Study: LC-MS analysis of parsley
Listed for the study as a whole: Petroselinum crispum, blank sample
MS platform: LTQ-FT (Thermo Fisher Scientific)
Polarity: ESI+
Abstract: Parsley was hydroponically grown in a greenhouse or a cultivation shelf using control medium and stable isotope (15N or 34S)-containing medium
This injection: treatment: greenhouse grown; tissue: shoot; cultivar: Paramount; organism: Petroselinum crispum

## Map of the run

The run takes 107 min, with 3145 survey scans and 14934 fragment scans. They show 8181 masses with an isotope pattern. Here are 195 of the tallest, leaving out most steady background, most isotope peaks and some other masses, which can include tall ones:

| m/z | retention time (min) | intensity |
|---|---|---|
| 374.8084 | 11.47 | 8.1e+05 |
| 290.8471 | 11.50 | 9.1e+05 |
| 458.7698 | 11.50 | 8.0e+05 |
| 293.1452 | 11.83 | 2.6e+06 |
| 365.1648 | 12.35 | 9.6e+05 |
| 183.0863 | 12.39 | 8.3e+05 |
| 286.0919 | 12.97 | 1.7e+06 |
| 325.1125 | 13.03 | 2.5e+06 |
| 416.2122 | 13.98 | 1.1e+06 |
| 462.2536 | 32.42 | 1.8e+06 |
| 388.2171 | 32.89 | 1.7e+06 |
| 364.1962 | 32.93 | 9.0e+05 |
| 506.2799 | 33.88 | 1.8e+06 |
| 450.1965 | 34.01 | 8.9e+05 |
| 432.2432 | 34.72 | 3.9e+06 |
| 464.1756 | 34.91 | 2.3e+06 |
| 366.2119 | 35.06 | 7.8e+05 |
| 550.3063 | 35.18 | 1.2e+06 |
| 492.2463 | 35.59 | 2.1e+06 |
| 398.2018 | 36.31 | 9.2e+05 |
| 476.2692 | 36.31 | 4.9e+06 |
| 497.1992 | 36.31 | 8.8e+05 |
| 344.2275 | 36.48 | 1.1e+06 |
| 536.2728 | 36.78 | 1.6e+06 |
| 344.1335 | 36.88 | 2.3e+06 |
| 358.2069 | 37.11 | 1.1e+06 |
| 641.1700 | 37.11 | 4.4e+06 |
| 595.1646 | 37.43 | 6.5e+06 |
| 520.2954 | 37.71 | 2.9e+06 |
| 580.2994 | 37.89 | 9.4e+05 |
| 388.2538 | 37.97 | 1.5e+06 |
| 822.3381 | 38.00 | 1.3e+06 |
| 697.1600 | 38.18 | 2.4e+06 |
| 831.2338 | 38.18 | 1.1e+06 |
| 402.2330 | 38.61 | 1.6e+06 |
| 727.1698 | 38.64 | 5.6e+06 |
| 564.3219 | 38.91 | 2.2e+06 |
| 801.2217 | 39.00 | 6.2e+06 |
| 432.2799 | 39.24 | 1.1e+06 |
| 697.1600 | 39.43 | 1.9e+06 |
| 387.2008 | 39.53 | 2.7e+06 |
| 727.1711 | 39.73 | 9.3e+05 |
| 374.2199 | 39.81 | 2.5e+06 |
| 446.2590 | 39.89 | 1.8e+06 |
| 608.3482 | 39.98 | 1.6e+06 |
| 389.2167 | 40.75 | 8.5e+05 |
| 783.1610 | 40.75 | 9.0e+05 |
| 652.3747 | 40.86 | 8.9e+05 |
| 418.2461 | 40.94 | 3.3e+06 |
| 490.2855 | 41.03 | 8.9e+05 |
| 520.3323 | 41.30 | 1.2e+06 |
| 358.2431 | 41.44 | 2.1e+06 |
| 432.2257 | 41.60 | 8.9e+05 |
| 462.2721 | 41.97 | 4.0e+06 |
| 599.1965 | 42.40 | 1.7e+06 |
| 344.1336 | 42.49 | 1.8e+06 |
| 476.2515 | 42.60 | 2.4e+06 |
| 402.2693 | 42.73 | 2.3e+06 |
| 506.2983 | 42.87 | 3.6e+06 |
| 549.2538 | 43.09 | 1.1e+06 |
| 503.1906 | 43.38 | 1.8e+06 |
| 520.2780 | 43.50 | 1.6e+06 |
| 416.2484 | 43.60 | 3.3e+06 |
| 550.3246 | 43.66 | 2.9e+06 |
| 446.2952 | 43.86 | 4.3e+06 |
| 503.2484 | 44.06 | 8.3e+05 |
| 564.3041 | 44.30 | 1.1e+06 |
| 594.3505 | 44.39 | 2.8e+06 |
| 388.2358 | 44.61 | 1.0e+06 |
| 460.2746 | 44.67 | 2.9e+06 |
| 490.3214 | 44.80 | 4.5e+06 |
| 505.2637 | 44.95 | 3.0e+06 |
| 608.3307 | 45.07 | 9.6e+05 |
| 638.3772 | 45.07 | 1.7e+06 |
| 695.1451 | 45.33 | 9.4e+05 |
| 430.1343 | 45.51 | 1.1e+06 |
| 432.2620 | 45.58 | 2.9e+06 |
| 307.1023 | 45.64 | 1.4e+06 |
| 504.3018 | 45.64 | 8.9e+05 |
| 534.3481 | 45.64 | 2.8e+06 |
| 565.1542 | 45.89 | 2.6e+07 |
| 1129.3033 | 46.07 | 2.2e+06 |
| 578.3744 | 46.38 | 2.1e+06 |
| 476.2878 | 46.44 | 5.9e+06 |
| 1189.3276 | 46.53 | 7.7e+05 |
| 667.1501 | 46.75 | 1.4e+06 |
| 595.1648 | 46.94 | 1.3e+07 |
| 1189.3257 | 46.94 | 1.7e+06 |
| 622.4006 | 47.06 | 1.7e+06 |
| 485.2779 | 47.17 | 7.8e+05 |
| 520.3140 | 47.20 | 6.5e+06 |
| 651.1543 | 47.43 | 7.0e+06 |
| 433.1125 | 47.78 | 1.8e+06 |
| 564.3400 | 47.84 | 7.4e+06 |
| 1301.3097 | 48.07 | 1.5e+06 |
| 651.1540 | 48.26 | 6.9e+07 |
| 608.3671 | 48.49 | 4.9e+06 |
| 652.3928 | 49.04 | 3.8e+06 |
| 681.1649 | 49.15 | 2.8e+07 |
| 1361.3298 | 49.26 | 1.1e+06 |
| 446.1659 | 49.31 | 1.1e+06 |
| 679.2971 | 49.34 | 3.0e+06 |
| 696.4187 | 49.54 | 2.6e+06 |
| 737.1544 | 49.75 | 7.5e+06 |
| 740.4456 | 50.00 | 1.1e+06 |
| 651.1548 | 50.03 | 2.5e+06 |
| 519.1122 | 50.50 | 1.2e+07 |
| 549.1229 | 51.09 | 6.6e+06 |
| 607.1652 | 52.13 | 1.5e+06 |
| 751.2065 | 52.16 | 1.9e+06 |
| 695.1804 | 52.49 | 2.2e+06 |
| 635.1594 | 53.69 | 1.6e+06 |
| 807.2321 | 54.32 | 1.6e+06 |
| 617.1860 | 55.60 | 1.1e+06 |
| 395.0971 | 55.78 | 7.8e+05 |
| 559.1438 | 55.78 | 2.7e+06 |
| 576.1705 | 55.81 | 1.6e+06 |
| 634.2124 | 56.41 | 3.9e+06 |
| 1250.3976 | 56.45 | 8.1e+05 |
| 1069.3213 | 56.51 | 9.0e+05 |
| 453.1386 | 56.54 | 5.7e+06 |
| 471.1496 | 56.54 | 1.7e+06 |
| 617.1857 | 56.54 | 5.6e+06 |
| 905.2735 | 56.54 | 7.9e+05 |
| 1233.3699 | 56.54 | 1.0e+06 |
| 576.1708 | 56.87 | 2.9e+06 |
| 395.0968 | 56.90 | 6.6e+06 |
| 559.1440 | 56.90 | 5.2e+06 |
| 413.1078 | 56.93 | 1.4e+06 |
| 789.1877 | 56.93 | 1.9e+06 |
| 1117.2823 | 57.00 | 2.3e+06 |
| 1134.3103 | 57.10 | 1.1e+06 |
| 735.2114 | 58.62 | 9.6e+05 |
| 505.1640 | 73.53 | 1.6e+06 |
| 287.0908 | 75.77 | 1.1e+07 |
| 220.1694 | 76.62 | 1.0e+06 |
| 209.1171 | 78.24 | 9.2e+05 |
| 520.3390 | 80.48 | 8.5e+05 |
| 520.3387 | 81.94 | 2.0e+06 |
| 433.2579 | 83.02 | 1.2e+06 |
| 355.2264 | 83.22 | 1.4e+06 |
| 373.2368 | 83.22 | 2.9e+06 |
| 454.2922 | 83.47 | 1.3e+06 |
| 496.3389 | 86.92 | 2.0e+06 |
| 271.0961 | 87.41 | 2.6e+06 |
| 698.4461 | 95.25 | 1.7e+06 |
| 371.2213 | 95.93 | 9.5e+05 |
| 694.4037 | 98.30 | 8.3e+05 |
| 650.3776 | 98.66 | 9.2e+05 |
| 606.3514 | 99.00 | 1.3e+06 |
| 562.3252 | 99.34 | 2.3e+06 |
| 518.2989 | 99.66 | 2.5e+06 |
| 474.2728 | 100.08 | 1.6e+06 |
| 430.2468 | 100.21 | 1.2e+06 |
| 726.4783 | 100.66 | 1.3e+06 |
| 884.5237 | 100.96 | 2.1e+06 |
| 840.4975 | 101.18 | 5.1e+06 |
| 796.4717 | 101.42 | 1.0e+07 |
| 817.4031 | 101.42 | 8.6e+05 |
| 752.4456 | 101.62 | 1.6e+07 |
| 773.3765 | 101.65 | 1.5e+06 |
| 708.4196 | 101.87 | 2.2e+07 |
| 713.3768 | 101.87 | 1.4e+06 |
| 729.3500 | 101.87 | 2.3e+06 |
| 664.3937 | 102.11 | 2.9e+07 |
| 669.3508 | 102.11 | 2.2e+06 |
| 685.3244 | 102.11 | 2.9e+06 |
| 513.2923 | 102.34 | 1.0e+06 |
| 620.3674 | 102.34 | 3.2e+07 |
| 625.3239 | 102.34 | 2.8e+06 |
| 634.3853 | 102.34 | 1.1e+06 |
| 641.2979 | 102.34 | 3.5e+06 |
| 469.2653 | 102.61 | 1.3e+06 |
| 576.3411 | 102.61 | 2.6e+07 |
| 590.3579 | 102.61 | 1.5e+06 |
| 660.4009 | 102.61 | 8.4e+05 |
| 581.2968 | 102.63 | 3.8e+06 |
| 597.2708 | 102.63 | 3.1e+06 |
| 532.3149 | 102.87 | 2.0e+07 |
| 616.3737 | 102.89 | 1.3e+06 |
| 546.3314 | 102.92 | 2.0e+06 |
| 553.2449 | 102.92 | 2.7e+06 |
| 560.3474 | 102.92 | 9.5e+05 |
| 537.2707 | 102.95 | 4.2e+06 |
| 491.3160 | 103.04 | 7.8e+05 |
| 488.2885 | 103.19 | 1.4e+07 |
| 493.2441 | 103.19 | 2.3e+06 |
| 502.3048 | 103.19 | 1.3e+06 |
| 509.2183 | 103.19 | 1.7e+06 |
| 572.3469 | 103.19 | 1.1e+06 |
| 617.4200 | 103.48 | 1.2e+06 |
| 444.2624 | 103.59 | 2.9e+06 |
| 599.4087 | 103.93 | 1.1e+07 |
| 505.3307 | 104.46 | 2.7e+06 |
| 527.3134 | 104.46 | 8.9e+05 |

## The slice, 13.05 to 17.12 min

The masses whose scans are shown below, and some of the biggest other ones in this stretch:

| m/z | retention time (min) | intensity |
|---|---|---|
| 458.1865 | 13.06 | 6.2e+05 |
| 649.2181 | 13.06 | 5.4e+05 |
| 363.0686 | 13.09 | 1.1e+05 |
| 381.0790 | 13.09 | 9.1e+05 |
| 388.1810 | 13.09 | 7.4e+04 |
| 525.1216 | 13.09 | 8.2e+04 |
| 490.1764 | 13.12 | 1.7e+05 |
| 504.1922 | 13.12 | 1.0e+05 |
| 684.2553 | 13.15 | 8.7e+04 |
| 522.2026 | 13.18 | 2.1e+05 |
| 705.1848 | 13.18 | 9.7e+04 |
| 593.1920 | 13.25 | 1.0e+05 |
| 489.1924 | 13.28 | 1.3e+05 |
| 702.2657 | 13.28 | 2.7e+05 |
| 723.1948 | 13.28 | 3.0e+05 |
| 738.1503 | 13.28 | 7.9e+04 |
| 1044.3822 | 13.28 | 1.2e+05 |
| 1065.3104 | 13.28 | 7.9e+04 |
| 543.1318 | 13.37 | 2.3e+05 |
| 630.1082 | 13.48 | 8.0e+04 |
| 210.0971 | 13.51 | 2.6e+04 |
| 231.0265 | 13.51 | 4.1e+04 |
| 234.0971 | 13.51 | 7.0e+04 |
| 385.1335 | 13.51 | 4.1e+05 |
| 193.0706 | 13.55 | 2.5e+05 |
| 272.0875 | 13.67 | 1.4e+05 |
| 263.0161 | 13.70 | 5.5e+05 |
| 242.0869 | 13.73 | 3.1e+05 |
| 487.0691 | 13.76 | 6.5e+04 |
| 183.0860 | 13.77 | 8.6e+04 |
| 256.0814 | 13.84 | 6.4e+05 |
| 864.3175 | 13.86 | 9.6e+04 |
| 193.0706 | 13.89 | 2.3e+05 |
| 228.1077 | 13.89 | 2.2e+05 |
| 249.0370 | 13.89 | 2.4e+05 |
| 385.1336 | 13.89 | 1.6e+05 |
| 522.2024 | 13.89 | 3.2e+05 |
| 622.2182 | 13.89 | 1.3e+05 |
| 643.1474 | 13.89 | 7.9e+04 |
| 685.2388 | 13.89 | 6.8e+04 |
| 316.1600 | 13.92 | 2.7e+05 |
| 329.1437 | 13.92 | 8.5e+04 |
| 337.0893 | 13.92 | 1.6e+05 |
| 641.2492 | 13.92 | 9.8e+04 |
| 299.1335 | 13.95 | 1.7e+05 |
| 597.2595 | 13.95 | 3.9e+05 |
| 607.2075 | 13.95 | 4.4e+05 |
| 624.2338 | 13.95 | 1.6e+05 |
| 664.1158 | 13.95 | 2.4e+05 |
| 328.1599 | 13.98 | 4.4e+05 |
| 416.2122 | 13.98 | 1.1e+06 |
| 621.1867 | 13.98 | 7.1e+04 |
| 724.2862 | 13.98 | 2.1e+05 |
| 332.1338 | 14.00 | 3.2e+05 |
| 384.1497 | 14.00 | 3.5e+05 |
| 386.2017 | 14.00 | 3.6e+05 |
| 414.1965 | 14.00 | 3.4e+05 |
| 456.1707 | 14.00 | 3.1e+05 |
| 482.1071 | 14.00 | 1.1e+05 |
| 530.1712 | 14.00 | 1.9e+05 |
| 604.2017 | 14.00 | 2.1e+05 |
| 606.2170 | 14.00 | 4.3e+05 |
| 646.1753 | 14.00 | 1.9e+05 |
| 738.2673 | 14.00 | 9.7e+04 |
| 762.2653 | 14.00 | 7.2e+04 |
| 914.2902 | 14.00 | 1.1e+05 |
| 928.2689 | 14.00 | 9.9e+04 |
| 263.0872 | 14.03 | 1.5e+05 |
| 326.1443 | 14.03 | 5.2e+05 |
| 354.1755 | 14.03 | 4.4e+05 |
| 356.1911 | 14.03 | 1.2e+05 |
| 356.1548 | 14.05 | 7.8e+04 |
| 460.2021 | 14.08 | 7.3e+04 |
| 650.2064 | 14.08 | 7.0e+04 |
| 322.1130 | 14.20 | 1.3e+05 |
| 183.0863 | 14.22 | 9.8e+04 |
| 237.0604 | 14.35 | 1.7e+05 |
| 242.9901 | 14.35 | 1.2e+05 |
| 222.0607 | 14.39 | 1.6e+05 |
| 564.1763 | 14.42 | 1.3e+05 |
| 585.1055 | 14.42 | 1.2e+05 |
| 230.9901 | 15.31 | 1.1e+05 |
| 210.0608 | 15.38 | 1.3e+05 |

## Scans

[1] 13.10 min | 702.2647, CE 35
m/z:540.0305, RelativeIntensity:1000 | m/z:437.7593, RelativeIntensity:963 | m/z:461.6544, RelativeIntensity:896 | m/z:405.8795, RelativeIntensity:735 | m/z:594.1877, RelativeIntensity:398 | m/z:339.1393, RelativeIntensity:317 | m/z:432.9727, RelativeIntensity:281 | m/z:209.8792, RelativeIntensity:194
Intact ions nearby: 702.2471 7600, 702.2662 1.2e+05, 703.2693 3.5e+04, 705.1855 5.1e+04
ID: Ion formula probably C24H48NO22+. This ion alone may not settle the call. Some main peaks are unassigned, so the spectrum may be mixed.

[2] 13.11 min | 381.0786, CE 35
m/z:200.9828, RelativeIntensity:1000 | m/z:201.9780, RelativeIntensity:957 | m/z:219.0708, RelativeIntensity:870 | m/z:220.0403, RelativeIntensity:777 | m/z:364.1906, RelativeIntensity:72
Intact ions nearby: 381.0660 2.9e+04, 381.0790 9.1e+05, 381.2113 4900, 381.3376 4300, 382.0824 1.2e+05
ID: Ion formula probably C15H18NaO10+. A better scan would help confirm this. Some main peaks are unassigned, so the spectrum may be mixed.

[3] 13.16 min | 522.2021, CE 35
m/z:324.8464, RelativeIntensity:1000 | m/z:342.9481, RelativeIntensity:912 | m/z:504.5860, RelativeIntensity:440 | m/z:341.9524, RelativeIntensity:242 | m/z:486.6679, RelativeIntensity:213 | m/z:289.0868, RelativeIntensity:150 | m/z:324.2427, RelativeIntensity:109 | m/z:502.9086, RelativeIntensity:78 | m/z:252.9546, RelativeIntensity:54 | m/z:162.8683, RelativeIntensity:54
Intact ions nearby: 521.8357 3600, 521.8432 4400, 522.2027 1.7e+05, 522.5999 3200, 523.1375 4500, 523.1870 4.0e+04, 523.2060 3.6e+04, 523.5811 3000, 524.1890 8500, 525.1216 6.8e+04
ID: The ion is C18H36NO16+. A better scan would help confirm this. Some main peaks are unassigned, so the spectrum may be mixed.

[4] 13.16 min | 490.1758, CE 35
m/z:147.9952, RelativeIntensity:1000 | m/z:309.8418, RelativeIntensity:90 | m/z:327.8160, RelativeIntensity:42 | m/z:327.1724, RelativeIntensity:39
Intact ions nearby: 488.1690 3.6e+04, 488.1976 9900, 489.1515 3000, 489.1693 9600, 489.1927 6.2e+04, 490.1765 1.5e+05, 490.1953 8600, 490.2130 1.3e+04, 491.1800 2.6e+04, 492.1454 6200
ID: Candidate ion formulas, none certain: C21H34NO8P2+ 0.43.

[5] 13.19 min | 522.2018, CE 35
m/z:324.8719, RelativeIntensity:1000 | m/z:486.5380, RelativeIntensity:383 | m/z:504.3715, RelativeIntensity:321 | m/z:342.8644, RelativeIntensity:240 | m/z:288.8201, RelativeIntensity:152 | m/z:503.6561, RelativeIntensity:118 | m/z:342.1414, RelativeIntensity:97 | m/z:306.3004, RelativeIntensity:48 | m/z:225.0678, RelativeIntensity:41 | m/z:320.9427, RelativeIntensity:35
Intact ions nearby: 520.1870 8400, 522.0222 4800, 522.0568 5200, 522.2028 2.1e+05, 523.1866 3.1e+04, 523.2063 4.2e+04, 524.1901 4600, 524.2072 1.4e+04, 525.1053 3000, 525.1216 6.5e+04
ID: The ion is C18H36NO16+. A better scan would help confirm this. Some main peaks are unassigned, so the spectrum may be mixed.

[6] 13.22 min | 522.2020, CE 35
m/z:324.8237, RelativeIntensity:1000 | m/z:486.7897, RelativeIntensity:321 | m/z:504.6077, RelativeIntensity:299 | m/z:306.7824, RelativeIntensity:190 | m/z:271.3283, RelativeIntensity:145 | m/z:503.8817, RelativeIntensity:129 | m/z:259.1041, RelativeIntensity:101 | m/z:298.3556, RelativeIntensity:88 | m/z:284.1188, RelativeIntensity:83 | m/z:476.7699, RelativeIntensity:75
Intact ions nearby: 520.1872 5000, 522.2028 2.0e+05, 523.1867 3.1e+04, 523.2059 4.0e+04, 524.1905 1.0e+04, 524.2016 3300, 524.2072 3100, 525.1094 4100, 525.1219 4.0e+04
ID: The ion is C18H36NO16+. A better scan would help confirm this. Some main peaks are unassigned, so the spectrum may be mixed.

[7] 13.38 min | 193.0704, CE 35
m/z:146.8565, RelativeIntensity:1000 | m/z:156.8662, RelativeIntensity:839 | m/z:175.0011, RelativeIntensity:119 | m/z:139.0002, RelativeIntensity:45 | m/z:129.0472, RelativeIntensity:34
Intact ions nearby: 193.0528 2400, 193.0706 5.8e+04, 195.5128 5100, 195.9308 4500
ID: Ion formula probably C7H13O6+. A better scan would help confirm this. Some main peaks are unassigned, so the spectrum may be mixed.

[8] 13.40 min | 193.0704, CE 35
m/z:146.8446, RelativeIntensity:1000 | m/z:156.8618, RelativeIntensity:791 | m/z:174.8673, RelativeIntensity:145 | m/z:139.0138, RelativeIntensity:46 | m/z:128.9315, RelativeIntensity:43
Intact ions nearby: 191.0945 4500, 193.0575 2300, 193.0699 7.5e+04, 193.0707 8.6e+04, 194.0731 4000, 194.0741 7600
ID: Ion formula probably C7H13O6+. A better scan would help confirm this. Some main peaks are unassigned, so the spectrum may be mixed.

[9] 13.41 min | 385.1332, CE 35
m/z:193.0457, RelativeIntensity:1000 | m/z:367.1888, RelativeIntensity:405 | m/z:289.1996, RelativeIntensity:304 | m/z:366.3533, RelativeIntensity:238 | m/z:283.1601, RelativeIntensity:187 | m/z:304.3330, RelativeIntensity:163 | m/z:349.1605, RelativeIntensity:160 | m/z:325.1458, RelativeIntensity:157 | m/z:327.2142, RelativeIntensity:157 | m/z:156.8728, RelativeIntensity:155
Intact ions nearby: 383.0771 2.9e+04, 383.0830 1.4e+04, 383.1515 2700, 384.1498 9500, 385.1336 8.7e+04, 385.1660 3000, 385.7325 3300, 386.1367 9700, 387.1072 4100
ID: Ion formula probably C14H25O12+. This ion alone may not settle the call. Some main peaks are unassigned, so the spectrum may be mixed.

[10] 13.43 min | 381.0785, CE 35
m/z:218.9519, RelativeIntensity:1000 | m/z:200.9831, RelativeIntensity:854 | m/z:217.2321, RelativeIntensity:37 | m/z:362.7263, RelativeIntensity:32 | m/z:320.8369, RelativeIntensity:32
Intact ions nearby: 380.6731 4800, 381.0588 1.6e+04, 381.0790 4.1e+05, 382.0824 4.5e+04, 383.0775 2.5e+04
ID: Reads as inorganic or metal-containing ion.

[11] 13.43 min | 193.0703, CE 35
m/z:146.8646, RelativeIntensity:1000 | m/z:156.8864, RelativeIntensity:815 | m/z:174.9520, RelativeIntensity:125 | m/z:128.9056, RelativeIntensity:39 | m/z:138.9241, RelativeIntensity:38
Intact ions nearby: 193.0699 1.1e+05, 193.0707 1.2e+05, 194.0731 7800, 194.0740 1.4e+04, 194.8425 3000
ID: Ion formula probably C7H13O6+. A better scan would help confirm this. Some main peaks are unassigned, so the spectrum may be mixed. The spectrum may be mixed.

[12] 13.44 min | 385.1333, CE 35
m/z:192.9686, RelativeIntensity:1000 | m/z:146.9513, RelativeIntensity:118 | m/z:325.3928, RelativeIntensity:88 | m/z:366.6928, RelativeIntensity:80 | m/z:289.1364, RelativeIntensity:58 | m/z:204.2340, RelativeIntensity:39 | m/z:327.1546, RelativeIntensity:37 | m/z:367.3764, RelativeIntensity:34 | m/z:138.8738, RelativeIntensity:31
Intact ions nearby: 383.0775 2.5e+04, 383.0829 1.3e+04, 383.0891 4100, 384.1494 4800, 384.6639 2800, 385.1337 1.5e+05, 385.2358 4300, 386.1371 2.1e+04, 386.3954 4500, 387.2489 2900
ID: Ion formula probably C14H25O12+. This ion alone may not settle the call. Some main peaks are unassigned, so the spectrum may be mixed.

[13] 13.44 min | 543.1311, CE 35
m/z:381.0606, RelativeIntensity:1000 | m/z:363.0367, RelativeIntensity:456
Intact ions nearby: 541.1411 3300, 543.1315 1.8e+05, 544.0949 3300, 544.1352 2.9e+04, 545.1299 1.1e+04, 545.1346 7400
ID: The ion is C21H28NaO15+. A better scan would help confirm this.

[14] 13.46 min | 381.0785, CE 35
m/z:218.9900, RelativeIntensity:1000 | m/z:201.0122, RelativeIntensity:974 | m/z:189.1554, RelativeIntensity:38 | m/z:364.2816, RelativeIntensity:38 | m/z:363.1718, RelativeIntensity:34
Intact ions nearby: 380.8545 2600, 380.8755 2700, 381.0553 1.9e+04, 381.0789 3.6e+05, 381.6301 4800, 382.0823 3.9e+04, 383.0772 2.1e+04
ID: Ion formula probably C12H22KO11+. This ion alone may not settle the call.
Assigned peaks: m/z 218.9900 C5H8KO7+

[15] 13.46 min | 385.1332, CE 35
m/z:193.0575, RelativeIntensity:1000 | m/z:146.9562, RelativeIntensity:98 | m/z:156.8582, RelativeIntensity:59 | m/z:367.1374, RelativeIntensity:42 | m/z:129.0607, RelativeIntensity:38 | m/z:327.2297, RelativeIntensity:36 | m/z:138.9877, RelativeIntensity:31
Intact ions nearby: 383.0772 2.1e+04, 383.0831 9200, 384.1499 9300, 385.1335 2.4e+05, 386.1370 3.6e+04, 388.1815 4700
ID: Ion formula probably C14H25O12+. This ion alone may not settle the call. Some main peaks are unassigned, so the spectrum may be mixed.

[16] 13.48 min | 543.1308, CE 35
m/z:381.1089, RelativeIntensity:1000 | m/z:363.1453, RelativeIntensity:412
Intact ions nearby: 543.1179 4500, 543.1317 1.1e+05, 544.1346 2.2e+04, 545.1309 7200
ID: The ion is C21H28NaO15+. A better scan would help confirm this. Some main peaks are unassigned, so the spectrum may be mixed.

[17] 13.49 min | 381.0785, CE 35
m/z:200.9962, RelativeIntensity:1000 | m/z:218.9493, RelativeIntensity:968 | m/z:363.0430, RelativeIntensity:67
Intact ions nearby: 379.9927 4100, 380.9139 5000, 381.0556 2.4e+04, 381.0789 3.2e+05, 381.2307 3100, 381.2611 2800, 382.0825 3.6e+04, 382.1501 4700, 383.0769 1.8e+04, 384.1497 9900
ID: Ion formula probably C12H22KO11+. This ion alone may not settle the call.

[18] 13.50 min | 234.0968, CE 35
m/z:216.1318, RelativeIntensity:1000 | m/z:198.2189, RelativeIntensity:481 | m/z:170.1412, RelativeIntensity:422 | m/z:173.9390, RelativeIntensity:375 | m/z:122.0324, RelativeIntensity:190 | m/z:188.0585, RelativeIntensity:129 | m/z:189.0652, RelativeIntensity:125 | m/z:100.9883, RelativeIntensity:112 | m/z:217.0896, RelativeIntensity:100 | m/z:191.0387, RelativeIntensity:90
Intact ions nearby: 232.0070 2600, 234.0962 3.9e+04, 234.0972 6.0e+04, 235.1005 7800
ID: Ion formula probably C9H16NO6+. This ion alone may not settle the call. Some main peaks are unassigned, so the spectrum may be mixed.

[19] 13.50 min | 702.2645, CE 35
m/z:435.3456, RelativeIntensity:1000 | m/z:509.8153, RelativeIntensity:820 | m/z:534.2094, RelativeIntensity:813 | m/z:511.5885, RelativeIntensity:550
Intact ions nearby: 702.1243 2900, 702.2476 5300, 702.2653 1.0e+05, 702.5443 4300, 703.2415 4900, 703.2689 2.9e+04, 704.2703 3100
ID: Ion formula probably C24H48NO22+. This ion alone may not settle the call. Some main peaks are unassigned, so the spectrum may be mixed.

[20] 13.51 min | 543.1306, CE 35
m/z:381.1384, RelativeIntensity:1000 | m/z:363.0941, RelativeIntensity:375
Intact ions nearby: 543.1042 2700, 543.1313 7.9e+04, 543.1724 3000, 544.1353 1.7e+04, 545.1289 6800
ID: Ion C21H28NaO15+, likely [M+Na]+ of C21H28O15; structure open. A better scan would help confirm this.

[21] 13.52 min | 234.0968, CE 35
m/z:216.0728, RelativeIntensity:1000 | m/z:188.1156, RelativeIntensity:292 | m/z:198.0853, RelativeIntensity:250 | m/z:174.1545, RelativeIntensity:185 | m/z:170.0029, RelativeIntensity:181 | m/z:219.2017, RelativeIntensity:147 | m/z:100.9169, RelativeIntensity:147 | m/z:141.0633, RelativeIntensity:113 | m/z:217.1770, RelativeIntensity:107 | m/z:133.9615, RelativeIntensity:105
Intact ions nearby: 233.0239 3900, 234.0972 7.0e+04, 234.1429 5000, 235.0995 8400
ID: Ion formula probably C9H16NO6+. This ion alone may not settle the call. Some main peaks are unassigned, so the spectrum may be mixed.

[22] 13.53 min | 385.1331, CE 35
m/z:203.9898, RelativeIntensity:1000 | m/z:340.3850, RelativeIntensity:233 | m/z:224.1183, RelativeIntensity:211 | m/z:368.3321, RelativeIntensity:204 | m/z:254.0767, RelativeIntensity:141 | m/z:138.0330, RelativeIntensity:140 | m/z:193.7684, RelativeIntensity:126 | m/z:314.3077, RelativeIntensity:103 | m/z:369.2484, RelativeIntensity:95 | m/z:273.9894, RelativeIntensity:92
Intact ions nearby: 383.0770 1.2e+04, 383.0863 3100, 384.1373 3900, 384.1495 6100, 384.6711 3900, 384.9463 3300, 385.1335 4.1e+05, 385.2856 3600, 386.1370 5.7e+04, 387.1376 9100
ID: Ion formula probably C14H25O12+. This ion alone may not settle the call.

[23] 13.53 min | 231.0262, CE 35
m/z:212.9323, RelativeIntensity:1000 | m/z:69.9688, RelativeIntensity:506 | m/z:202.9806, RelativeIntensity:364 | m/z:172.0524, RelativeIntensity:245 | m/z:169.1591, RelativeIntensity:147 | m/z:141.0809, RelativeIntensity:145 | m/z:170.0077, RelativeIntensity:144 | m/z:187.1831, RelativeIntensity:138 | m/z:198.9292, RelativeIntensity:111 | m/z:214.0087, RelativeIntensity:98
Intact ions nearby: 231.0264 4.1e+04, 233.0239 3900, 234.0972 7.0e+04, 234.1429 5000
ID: Ion formula probably C7H12KO6+. This ion alone may not settle the call. Some main peaks are unassigned, so the spectrum may be mixed.

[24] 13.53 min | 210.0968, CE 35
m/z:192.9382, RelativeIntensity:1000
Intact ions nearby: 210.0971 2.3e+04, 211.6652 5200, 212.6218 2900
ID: Elutes with scan 23, and together they fit one molecule, C7H12O6, as [M+K]+ there and [M+NH4]+ here. That would make the ion C7H16NO6+.

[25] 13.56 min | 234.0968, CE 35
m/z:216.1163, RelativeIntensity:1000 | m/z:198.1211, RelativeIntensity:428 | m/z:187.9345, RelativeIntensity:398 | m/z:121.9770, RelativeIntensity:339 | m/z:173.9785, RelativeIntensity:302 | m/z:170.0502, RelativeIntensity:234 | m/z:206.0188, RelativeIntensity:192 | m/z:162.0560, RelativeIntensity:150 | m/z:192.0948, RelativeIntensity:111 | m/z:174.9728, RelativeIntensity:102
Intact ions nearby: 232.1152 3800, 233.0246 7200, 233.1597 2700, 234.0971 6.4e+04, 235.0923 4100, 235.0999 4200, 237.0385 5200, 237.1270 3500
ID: Ion formula probably C9H16NO6+. This ion alone may not settle the call. Some main peaks are unassigned, so the spectrum may be mixed.

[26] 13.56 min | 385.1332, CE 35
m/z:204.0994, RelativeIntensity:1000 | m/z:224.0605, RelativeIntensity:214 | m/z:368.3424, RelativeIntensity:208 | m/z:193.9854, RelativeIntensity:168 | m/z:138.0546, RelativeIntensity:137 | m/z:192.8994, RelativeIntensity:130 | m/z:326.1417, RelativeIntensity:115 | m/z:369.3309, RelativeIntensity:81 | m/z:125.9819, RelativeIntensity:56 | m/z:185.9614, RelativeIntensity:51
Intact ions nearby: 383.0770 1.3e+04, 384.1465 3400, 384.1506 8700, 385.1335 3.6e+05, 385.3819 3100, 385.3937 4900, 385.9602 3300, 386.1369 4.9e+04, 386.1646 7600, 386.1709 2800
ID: Ion formula probably C14H25O12+. This ion alone may not settle the call.

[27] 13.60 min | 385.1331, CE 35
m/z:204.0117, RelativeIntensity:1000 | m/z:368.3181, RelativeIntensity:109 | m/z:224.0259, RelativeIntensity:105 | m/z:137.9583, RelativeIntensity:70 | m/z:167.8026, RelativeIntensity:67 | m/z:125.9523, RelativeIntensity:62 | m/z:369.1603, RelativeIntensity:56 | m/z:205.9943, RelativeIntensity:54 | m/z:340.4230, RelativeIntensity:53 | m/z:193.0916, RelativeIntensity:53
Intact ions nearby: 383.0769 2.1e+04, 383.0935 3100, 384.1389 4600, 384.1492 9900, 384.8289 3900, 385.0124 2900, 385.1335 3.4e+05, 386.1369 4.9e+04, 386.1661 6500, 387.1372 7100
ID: Ion formula probably C14H25O12+. A better scan would help confirm this.

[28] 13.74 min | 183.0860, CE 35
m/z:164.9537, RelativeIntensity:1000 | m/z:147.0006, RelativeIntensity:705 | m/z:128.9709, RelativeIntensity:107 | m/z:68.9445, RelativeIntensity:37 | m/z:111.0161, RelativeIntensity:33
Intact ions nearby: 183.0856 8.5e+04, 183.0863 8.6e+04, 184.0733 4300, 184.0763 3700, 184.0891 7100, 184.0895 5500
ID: The ion is C6H15O6+. A better scan would help confirm this. Some main peaks are unassigned, so the spectrum may be mixed. The spectrum may be mixed.

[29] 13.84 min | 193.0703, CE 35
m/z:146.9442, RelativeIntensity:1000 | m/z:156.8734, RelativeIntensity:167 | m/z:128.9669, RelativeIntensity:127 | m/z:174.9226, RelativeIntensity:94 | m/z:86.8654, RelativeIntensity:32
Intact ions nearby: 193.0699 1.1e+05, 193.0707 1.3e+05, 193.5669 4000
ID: The ion is C7H13O6+. A better scan would help confirm this. Some main peaks are unassigned, so the spectrum may be mixed.

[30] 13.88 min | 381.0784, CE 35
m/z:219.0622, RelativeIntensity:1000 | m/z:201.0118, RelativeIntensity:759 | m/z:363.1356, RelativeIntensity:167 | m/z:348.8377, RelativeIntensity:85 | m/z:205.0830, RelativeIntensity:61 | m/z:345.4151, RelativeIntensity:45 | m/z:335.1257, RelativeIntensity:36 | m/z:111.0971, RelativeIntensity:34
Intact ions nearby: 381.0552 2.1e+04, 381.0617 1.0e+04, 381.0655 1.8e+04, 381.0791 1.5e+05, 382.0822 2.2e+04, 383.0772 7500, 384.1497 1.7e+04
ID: Ion formula probably C15H18NaO10+. A better scan would help confirm this.
Assigned peaks: m/z 219.0622 C10H12NaO4+; m/z 205.0830 C10H14NaO3+

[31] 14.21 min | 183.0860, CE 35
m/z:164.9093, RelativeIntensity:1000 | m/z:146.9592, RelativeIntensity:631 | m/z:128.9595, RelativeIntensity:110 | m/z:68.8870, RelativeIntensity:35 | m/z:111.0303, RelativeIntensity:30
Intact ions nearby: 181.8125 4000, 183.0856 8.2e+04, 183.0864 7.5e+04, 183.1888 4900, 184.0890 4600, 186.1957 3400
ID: Ion formula probably C6H15O6+. Some main peaks are unassigned, so the spectrum may be mixed. The spectrum may be mixed.

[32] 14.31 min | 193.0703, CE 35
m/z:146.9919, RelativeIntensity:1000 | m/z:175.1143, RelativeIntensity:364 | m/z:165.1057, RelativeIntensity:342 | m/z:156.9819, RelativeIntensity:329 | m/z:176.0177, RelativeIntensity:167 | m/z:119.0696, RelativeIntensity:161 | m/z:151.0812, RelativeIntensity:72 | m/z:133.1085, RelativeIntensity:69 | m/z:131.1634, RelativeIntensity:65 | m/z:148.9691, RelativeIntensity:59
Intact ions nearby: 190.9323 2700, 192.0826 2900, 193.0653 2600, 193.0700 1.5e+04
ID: Ion formula probably C7H13O6+. A better scan would help confirm this. Some main peaks are unassigned, so the spectrum may be mixed.

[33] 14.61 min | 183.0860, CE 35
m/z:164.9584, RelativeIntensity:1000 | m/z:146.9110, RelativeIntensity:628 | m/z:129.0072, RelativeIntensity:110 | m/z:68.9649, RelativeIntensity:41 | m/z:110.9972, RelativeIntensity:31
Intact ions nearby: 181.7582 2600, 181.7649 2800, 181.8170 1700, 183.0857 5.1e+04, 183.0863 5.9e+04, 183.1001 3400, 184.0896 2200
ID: The ion is C6H15O6+. A better scan would help confirm this. Some main peaks are unassigned, so the spectrum may be mixed. The spectrum may be mixed.

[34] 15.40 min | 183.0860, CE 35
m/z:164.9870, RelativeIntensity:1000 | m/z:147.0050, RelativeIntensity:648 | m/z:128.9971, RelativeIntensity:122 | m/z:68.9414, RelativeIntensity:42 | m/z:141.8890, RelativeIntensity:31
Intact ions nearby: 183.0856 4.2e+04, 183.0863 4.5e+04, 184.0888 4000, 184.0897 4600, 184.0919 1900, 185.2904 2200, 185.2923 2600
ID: Ion formula probably C6H15O6+. Some main peaks are unassigned, so the spectrum may be mixed. The spectrum may be mixed.

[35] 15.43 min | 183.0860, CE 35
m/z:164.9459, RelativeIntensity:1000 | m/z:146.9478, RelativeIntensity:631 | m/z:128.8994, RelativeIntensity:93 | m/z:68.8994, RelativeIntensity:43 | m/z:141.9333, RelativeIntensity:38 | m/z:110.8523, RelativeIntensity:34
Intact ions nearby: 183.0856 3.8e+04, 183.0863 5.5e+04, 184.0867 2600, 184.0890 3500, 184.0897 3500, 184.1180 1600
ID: Ion formula probably C6H15O6+. Some main peaks are unassigned, so the spectrum may be mixed.

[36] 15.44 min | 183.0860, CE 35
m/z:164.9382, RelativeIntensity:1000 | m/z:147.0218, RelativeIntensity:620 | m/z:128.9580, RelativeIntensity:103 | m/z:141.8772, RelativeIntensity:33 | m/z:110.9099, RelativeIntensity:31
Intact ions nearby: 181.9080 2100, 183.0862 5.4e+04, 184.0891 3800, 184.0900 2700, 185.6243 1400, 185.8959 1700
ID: Ion formula probably C6H15O6+. A better scan would help confirm this. Some main peaks are unassigned, so the spectrum may be mixed.

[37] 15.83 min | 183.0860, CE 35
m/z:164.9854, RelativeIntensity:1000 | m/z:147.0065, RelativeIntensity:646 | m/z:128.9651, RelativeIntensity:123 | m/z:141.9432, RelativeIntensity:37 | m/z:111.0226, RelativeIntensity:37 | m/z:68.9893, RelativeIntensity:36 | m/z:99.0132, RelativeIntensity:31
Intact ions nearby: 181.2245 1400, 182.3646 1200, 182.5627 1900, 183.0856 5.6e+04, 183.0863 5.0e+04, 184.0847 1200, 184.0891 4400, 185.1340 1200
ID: Reads as inorganic or metal-containing ion. A better scan would help confirm this. The spectrum may be mixed.

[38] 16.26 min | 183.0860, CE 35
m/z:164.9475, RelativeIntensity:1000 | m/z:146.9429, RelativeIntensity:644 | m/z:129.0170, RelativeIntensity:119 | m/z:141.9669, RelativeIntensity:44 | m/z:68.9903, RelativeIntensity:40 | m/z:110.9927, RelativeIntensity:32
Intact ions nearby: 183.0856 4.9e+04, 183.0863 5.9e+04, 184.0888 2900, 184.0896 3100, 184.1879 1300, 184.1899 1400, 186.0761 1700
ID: The ion is C6H15O6+. A better scan would help confirm this. Some main peaks are unassigned, so the spectrum may be mixed.

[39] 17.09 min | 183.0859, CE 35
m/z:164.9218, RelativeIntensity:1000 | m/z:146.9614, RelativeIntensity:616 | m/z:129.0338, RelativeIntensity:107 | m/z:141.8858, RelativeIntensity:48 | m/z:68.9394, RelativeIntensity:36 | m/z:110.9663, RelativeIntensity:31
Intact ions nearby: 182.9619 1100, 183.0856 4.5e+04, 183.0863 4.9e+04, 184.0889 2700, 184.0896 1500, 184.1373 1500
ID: Ion formula probably C6H15O6+. A better scan would help confirm this. Some main peaks are unassigned, so the spectrum may be mixed. The spectrum may be mixed.

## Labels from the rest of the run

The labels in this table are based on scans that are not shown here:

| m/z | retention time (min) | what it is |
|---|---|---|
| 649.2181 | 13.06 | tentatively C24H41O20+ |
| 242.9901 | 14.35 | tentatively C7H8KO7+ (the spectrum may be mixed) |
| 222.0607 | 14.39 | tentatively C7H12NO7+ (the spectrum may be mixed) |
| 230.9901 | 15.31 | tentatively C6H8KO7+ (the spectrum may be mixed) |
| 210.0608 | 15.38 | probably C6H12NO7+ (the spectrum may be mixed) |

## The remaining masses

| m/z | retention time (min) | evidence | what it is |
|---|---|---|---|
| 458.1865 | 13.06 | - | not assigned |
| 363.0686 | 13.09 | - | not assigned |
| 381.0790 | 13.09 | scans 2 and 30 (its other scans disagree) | tentatively C15H18NaO10+ (the spectrum may be mixed) |
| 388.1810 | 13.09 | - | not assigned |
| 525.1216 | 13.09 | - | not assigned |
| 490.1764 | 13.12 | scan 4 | not assigned |
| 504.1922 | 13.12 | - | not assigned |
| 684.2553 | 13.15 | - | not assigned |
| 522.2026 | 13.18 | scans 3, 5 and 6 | probably C18H36NO16+ (the spectrum may be mixed) |
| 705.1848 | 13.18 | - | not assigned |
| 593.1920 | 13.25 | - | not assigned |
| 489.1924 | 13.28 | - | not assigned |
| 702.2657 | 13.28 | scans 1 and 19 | tentatively C24H48NO22+ (the spectrum may be mixed) |
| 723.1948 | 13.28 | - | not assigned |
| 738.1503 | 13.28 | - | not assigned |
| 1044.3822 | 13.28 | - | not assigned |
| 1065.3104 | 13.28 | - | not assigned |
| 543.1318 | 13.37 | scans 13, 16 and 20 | probably C21H28O15 [M+Na]+ |
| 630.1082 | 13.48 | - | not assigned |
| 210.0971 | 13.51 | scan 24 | tentatively C7H16NO6+ (the spectrum may be mixed) |
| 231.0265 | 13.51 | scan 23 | tentatively C7H12KO6+ (the spectrum may be mixed) |
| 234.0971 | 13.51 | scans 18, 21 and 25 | tentatively C9H16NO6+ (the spectrum may be mixed) |
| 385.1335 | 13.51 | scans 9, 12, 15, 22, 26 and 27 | tentatively C14H25O12+ (the spectrum may be mixed) |
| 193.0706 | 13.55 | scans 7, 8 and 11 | tentatively C7H13O6+ (the spectrum may be mixed) |
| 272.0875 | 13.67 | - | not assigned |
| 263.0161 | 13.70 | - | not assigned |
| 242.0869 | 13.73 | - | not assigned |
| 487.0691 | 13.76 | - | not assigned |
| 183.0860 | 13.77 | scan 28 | probably C6H15O6+ (the spectrum may be mixed) |
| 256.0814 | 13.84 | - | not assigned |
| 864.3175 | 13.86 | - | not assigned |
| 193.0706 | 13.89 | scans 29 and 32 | probably C7H13O6+ (the spectrum may be mixed) |
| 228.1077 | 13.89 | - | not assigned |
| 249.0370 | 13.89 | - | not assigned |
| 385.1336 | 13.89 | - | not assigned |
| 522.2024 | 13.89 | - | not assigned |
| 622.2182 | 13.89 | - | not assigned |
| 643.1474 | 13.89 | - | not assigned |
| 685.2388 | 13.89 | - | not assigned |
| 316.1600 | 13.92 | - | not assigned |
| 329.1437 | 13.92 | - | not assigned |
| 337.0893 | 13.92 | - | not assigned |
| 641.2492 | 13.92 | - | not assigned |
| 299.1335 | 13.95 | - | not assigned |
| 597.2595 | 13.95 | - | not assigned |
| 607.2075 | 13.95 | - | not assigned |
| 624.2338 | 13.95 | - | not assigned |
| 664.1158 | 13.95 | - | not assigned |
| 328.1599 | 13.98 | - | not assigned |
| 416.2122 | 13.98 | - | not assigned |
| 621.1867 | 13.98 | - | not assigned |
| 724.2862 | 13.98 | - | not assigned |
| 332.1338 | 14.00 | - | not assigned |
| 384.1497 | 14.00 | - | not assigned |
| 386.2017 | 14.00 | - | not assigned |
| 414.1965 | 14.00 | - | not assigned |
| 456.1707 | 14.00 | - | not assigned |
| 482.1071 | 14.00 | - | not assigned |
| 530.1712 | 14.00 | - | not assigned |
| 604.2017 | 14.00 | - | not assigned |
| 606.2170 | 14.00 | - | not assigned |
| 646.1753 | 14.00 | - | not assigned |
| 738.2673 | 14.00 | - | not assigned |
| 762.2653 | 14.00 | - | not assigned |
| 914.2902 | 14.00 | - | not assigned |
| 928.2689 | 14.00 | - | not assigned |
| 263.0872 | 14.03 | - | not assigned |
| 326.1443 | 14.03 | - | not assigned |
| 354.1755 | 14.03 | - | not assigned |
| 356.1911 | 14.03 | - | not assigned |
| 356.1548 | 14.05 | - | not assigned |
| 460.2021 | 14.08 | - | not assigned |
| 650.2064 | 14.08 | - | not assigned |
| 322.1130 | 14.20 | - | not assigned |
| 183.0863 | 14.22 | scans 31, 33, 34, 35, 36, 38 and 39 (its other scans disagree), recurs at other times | tentatively C6H15O6+ (the spectrum may be mixed) (perhaps background, or a peak's tail) |
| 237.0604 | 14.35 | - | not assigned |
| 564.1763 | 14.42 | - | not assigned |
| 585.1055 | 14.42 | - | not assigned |